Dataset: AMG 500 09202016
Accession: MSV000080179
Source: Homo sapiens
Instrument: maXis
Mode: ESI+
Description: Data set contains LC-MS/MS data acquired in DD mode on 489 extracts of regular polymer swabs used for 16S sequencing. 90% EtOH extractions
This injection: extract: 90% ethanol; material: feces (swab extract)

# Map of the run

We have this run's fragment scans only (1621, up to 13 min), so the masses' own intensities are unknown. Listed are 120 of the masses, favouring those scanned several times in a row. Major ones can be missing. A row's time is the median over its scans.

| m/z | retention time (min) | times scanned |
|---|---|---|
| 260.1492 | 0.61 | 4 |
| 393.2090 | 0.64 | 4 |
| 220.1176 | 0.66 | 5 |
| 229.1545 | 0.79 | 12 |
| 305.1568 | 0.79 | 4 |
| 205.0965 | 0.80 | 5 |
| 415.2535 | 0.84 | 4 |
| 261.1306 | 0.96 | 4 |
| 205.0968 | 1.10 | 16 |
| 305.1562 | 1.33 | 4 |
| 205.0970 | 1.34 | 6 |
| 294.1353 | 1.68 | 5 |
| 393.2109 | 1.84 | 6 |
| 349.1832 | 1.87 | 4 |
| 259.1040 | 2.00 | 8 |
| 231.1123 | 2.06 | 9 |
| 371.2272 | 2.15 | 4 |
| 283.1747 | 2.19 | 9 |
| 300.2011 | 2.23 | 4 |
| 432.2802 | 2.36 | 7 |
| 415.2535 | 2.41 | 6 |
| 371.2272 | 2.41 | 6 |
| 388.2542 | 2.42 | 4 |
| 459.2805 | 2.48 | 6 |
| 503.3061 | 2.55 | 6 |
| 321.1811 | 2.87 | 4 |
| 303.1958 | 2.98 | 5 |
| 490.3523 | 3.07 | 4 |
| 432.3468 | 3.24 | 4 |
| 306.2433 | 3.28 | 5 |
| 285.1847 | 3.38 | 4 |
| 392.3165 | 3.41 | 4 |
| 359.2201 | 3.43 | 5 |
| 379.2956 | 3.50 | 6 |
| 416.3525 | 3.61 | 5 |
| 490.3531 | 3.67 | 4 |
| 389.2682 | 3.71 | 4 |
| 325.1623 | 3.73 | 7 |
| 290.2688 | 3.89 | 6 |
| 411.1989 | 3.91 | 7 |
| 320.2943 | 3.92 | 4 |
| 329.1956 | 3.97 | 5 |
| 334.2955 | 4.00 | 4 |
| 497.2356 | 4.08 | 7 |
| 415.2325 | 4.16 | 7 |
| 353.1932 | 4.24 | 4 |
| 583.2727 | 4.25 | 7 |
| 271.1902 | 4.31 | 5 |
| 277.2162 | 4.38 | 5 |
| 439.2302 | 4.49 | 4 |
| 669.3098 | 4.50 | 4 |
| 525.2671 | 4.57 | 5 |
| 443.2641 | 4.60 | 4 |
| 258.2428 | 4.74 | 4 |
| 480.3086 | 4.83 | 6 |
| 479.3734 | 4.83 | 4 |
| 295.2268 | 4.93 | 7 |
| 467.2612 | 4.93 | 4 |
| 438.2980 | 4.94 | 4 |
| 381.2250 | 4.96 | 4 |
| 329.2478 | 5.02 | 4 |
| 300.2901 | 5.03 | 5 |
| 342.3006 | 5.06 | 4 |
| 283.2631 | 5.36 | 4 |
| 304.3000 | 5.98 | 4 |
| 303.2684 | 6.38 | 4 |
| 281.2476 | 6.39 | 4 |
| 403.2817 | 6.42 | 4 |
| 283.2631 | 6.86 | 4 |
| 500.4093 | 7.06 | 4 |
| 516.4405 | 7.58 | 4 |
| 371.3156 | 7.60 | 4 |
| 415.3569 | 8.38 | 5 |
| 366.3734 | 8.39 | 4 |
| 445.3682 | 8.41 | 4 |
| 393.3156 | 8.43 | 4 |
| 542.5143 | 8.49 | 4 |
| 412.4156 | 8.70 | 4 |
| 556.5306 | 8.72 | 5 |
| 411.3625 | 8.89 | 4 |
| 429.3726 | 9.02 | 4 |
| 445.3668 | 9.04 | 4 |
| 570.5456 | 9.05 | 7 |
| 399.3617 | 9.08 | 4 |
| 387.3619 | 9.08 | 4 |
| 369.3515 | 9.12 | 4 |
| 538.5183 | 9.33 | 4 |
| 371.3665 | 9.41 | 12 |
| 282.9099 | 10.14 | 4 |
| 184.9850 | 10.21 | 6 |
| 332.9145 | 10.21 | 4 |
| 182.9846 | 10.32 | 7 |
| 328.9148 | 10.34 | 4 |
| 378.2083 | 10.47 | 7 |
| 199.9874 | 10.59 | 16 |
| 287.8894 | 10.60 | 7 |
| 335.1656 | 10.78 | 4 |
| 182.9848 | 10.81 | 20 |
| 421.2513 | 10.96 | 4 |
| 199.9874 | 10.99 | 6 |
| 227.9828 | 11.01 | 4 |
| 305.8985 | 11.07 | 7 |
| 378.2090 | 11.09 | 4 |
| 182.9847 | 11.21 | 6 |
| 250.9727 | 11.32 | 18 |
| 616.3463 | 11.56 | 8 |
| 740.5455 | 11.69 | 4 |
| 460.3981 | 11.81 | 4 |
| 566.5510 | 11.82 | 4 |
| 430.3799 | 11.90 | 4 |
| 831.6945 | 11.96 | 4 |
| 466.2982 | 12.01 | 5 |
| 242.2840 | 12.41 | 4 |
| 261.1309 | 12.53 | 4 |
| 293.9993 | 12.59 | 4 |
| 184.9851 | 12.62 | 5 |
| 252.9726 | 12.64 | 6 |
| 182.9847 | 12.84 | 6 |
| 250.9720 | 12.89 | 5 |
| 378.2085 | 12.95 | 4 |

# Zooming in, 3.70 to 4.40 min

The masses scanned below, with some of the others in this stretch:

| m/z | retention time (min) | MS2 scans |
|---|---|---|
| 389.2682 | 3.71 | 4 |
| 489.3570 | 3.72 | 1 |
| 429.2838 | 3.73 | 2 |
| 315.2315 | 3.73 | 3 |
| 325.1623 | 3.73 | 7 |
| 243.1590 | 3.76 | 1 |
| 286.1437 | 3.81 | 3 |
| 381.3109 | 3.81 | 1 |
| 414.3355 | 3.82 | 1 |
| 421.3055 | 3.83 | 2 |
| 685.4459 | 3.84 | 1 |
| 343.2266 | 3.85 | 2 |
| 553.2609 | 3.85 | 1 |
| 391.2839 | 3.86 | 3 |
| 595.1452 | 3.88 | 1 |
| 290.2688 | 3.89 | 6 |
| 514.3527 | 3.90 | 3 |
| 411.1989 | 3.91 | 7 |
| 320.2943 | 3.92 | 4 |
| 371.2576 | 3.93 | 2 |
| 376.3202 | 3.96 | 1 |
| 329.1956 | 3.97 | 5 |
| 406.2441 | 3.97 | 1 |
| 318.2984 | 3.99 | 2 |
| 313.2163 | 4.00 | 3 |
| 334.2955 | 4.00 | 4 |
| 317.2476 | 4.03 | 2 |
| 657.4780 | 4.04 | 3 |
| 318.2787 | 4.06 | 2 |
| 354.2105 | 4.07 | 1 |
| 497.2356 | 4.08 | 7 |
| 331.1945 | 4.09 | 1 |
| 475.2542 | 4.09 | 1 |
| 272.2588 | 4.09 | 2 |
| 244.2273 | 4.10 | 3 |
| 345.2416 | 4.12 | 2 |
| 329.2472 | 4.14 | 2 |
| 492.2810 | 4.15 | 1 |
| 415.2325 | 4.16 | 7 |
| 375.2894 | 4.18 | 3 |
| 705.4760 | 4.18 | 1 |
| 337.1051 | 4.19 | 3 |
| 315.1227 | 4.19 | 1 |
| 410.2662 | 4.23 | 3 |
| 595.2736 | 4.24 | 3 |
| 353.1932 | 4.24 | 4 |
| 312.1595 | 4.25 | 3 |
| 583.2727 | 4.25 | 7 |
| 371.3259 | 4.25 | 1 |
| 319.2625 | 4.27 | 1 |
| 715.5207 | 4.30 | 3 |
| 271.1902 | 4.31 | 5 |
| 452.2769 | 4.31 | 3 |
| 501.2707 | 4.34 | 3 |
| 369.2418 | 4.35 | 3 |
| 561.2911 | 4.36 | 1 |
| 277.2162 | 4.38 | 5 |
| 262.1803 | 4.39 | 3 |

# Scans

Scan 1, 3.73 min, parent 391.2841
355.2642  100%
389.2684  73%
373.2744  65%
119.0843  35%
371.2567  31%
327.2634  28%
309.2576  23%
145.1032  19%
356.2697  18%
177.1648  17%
Composition C24H39O4+; not identified further. This scan alone may not settle the call.

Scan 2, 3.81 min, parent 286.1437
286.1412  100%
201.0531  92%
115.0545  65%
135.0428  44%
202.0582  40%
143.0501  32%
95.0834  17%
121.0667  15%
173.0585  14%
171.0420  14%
Composition C17H20NO3+; not identified further. This scan alone may not settle the call.
Peak assignments:
  286.1412 C17H20NO3+ (precursor)
  201.0531 C12H9O3+ (loss of C5H11N)
  173.0585 C11H9O2+
  135.0428 C8H7O2+
  115.0545 C9H7+

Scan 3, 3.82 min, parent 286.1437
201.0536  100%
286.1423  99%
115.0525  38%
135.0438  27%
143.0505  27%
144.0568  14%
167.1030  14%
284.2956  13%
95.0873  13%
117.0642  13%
Composition C17H20NO3+; not identified further.

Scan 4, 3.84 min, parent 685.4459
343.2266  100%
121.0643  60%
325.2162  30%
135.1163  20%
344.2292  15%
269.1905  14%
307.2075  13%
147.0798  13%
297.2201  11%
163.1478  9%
Ion formula probably C44H61O6+. Another ion of the same compound would help confirm this.

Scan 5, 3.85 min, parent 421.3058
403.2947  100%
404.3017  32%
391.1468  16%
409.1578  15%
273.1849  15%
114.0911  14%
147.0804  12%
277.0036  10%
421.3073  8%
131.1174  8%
Ion formula probably C24H41N2O4+.
Structure candidates, most likely first:
  Edifolone, CC12CCC3C(CC=C4CC5(CCC43CCN)OCCO5)C1CCC21OCCO1 as [M+NH4]+: 0.10
  CCC1CC2CCCC(C2)C12OOC1(CCCC(CC(=O)N3CCN(C)CC3)C1)O2 as [M+H]+: 0.03
  not listed: 0.87
Peak assignments:
  421.3073 C24H41N2O4+ (precursor)
  404.3017 C24H40N2O3+•
  403.2947 C24H39N2O3+ (loss of H2O)
  147.0804 C10H11O+
  131.1174 C6H15N2O+
  114.0911 C6H12NO+

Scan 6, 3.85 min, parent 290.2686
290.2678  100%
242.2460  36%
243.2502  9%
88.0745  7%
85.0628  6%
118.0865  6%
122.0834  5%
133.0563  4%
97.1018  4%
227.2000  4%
Ion formula probably C16H36NO3+.
Peak assignments:
  290.2678 C16H36NO3+ (precursor)
  242.2460 C15H32NO+ (loss of CH4O2)
  227.2000 C14H27O2+
  118.0865 C5H12NO2+
  88.0745 C4H10NO+

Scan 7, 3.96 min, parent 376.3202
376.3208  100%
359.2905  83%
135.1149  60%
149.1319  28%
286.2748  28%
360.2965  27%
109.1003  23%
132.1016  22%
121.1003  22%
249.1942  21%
Composition C24H42NO2+; not identified further.

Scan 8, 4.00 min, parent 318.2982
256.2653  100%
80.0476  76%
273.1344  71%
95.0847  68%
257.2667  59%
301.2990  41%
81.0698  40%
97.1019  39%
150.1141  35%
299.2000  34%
Fragments with one fitting formula: 95.0847 C7H11+, 81.0698 C6H9+.

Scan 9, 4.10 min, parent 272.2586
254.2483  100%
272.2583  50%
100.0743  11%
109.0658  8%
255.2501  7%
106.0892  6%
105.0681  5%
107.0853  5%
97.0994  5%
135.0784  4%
Composition C16H34NO2+; not identified further. This scan alone may not settle the call.

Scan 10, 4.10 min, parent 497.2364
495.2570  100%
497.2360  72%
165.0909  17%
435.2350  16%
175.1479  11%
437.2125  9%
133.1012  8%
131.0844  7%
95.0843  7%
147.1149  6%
Fragments with one fitting formula: 131.0844 C10H11+, 95.0843 C7H11+.

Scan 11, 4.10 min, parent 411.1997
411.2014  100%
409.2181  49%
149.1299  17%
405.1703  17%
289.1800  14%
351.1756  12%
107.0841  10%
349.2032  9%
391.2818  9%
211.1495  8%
Precursor loses C2H4O2 to 351.1756. Fragments with one fitting formula: 107.0841 C8H11+.

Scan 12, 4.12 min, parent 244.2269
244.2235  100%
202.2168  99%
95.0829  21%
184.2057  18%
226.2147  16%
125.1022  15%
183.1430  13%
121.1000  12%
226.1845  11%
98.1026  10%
Precursor loses H2O to 226.2147, C2H4O2 to 184.2057.

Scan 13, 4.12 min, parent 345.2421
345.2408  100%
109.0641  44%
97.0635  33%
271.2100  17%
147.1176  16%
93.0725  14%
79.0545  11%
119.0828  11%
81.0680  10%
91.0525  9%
Tentatively Testosterone propionate, CCC(=O)OC1CCC2C3CCC4=CC(=O)CCC4(C)C3CCC12C or a related isomer (C22H32O3, [M+H]+).

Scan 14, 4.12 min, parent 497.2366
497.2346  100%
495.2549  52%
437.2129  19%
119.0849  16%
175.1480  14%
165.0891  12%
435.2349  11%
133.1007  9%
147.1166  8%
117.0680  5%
Ion formula probably C23H38NaO10+. This scan alone may not settle the call.
Peak assignments:
  497.2346 C23H38NaO10+ (precursor)
  437.2129 C21H34NaO8+ (loss of C2H4O2)
  175.1480 C13H19+
  165.0891 C10H13O2+
  147.1166 C11H15+
  133.1007 C10H13+
  119.0849 C9H11+

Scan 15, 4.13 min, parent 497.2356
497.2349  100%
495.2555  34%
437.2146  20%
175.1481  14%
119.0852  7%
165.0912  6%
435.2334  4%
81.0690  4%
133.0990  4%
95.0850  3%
Ion formula probably C23H38NaO10+.

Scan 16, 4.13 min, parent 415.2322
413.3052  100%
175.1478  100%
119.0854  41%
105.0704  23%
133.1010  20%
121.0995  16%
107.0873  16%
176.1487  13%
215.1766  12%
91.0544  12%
Likely formula C21H34O8 ([M+H]+, ion C21H35O8+). This scan alone may not settle the call.
Peak assignments:
  175.1478 C13H19+
  133.1010 C10H13+
  121.0995 C9H13+
  119.0854 C9H11+
  91.0544 C7H7+

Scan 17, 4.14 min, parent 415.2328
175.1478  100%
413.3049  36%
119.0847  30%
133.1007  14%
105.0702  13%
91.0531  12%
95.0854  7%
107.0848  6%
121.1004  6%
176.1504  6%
Likely formula C21H34O8 ([M+H]+, ion C21H35O8+). This scan alone may not settle the call.
Peak assignments:
  175.1478 C13H19+
  133.1007 C10H13+
  121.1004 C9H13+
  119.0847 C9H11+
  107.0848 C8H11+
  105.0702 C8H9+
  95.0854 C7H11+
  91.0531 C7H7+

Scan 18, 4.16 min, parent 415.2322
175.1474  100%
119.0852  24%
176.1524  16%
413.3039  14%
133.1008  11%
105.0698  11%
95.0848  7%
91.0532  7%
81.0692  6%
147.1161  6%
Likely formula C21H34O8 ([M+H]+, ion C21H35O8+).
Structure candidates for C21H34O8 [M+H]+, most likely first:
  CC(=O)OC(C)C=CC1=C(C)CC(OC2OC(CO)C(O)C(O)C2O)CC1(C)C (in silico): 0.11
  not listed: 0.89
Peak assignments:
  175.1474 C13H19+
  147.1161 C11H15+
  133.1008 C10H13+
  119.0852 C9H11+
  105.0698 C8H9+
  95.0848 C7H11+
  91.0532 C7H7+
  81.0692 C6H9+

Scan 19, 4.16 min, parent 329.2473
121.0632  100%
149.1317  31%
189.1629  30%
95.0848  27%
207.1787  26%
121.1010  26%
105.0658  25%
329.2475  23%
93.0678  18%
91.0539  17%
Likely formula C22H32O2 ([M+H]+, ion C22H33O2+).
Peak assignments:
  329.2475 C22H33O2+ (precursor)
  189.1629 C14H21+
  149.1317 C11H17+
  121.1010 C9H13+
  121.0632 C8H9O+
  95.0848 C7H11+
  91.0539 C7H7+

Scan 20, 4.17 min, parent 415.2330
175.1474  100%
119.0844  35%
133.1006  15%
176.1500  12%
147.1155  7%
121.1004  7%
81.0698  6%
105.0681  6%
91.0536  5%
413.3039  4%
Likely formula C21H34O8 ([M+H]+, ion C21H35O8+).
Structure candidates for C21H34O8 [M+H]+, most likely first:
  CC(=O)OC(C)C=CC1=C(C)CC(OC2OC(CO)C(O)C(O)C2O)CC1(C)C (in silico): 0.11
  not listed: 0.89
Peak assignments:
  175.1474 C13H19+
  147.1155 C11H15+
  133.1006 C10H13+
  121.1004 C9H13+
  119.0844 C9H11+
  91.0536 C7H7+
  81.0698 C6H9+

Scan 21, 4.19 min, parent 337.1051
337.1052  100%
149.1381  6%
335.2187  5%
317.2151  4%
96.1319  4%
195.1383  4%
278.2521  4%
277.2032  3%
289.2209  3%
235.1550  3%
Unknown.

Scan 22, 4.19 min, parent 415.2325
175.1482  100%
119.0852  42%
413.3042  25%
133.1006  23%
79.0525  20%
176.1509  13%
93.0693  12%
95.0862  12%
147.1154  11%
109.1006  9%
Ion formula probably C21H35O8+. This scan alone may not settle the call.

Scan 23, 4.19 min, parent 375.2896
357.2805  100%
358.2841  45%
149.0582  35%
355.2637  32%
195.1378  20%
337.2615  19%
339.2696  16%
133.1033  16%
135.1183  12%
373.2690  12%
Composition C24H39O3+; not identified further.

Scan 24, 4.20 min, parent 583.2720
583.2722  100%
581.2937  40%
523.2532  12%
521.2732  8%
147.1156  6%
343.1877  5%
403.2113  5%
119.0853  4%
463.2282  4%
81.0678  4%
Fragments with one fitting formula: 147.1156 C11H15+, 119.0853 C9H11+.

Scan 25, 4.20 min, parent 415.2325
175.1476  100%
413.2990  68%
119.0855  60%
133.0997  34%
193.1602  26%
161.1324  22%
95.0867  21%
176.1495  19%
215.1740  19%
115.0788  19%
Likely formula C21H34O8 ([M+H]+, ion C21H35O8+).

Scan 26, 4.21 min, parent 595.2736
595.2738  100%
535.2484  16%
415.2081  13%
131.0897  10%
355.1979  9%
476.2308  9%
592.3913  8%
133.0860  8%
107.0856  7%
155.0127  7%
Precursor loses C2H4O2 to 535.2484, C6H12O6 to 415.2081.

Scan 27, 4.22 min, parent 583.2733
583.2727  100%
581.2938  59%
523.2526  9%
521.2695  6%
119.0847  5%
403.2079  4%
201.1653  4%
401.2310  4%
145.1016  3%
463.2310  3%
Fragments with one fitting formula: 119.0847 C9H11+.

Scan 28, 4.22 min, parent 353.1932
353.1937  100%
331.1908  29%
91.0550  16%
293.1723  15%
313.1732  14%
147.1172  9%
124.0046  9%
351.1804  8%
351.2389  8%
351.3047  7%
Not annotated.

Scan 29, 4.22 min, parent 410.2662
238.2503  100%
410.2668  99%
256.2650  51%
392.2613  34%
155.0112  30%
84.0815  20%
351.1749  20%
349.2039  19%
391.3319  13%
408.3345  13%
Not annotated.

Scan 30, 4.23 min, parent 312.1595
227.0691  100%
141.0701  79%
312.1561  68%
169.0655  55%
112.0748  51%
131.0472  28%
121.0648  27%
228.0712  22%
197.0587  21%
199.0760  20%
Composition C19H22NO3+; not identified further. This scan alone may not settle the call.

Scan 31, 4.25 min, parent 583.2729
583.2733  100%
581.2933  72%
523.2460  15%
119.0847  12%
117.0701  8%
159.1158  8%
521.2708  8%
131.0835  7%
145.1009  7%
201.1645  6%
Fragments with one fitting formula: 159.1158 C12H15+, 145.1009 C11H13+, 119.0847 C9H11+.

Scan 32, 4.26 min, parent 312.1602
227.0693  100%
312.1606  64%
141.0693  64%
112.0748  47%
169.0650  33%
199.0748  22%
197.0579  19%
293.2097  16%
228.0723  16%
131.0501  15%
Tentative formulas, best first: C19H22NO3+, score 0.58. Assuming C19H22NO3+: fragment formulas: 227.0693 C14H11O3+, 199.0748 C13H11O2+, 197.0579 C13H9O2+, 141.0693 C11H9+, 112.0748 C6H10NO+.

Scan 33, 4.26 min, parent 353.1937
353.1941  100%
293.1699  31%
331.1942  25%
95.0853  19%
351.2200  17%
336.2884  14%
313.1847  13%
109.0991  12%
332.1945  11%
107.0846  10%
Precursor loses C2H4O2 to 293.1699. Fragments with one fitting formula: 107.0846 C8H11+, 95.0853 C7H11+.

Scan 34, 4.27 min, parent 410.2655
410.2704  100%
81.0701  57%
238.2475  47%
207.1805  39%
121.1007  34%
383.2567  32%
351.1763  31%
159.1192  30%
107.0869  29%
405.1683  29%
Fragments with one fitting formula: 121.1007 C9H13+, 81.0701 C6H9+.

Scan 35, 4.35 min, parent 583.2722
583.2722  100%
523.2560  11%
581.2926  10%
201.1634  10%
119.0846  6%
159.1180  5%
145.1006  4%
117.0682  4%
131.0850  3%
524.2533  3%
Ion formula probably C27H44NaO12+. Another ion of the same compound would help confirm this.

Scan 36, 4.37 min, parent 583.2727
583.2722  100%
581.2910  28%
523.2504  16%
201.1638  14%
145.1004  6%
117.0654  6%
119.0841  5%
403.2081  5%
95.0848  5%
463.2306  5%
Ion formula probably C27H44NaO12+. Another ion of the same compound would help confirm this.

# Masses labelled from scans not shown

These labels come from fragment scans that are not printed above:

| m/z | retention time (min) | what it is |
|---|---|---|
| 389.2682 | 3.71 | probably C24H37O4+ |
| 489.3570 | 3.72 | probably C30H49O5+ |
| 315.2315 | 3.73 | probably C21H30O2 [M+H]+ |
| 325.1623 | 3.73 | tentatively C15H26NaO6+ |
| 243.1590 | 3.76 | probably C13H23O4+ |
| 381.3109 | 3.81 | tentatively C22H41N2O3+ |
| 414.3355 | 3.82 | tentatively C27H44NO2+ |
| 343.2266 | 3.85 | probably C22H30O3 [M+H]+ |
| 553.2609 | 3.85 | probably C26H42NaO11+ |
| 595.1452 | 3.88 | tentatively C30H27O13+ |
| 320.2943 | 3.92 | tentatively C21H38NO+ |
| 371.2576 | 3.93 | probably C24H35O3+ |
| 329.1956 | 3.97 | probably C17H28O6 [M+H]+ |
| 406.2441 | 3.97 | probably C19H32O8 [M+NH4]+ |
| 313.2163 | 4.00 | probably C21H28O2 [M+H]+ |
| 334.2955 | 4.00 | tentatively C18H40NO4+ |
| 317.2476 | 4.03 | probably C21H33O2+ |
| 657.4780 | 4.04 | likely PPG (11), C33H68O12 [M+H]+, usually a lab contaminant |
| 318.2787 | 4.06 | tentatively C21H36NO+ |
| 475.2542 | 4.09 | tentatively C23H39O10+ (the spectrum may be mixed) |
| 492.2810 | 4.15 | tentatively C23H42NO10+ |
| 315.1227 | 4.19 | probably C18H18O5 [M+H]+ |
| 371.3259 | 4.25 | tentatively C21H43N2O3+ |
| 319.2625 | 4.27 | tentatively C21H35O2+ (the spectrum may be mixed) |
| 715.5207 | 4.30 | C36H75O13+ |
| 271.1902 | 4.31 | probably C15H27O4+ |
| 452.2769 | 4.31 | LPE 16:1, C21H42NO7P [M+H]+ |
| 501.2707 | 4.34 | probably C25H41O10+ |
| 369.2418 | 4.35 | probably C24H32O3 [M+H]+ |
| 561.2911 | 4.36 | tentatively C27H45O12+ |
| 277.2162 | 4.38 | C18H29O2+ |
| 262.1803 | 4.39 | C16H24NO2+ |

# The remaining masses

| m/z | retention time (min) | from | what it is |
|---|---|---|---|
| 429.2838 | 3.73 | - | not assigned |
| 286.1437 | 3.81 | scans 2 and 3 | probably C17H20NO3+ |
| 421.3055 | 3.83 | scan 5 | tentatively C24H41N2O4+ |
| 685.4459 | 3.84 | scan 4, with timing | probably [2M+H]+ of the molecule that gives 343.2266 (C22H30O3) |
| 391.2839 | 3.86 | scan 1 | probably C24H39O4+ |
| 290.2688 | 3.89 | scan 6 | tentatively C16H36NO3+ |
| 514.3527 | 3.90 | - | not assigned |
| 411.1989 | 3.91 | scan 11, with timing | probably [M+Na]+ of the molecule that gives 406.2441 (C19H32O8) |
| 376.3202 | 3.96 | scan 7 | probably C24H42NO2+ |
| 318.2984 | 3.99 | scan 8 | not assigned |
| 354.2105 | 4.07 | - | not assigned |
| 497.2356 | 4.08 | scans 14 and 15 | tentatively C23H38NaO10+ |
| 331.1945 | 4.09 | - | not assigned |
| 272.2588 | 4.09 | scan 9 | probably C16H34NO2+ |
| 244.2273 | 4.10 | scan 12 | not assigned |
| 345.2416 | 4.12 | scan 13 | tentatively Testosterone propionate or an isomer, C22H32O3 [M+H]+ |
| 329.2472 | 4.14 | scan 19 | probably C22H32O2 [M+H]+ |
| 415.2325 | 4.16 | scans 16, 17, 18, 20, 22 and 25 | probably C21H34O8 [M+H]+ |
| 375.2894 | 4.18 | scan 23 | probably C24H39O3+ |
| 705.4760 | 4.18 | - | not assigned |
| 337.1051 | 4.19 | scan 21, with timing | probably [M+Na]+ of the molecule that gives 315.1227 (C18H18O5) |
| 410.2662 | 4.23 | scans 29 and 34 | not assigned |
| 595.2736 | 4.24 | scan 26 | not assigned |
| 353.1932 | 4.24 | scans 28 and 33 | not assigned |
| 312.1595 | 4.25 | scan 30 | probably C19H22NO3+ |
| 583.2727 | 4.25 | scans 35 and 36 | tentatively C27H44NaO12+ |

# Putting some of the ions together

- At 3.85 min, 2 masses probably come from one molecule, C22H30O3: 343.2266 [M+H]+ and 685.4459 [2M+H]+.
- At 3.97 min, 2 masses probably come from one molecule, C19H32O8: 406.2441 [M+NH4]+ and 411.1989 [M+Na]+.
- At 4.19 min, 2 masses probably come from one molecule, C18H18O5: 315.1227 [M+H]+ and 337.1051 [M+Na]+.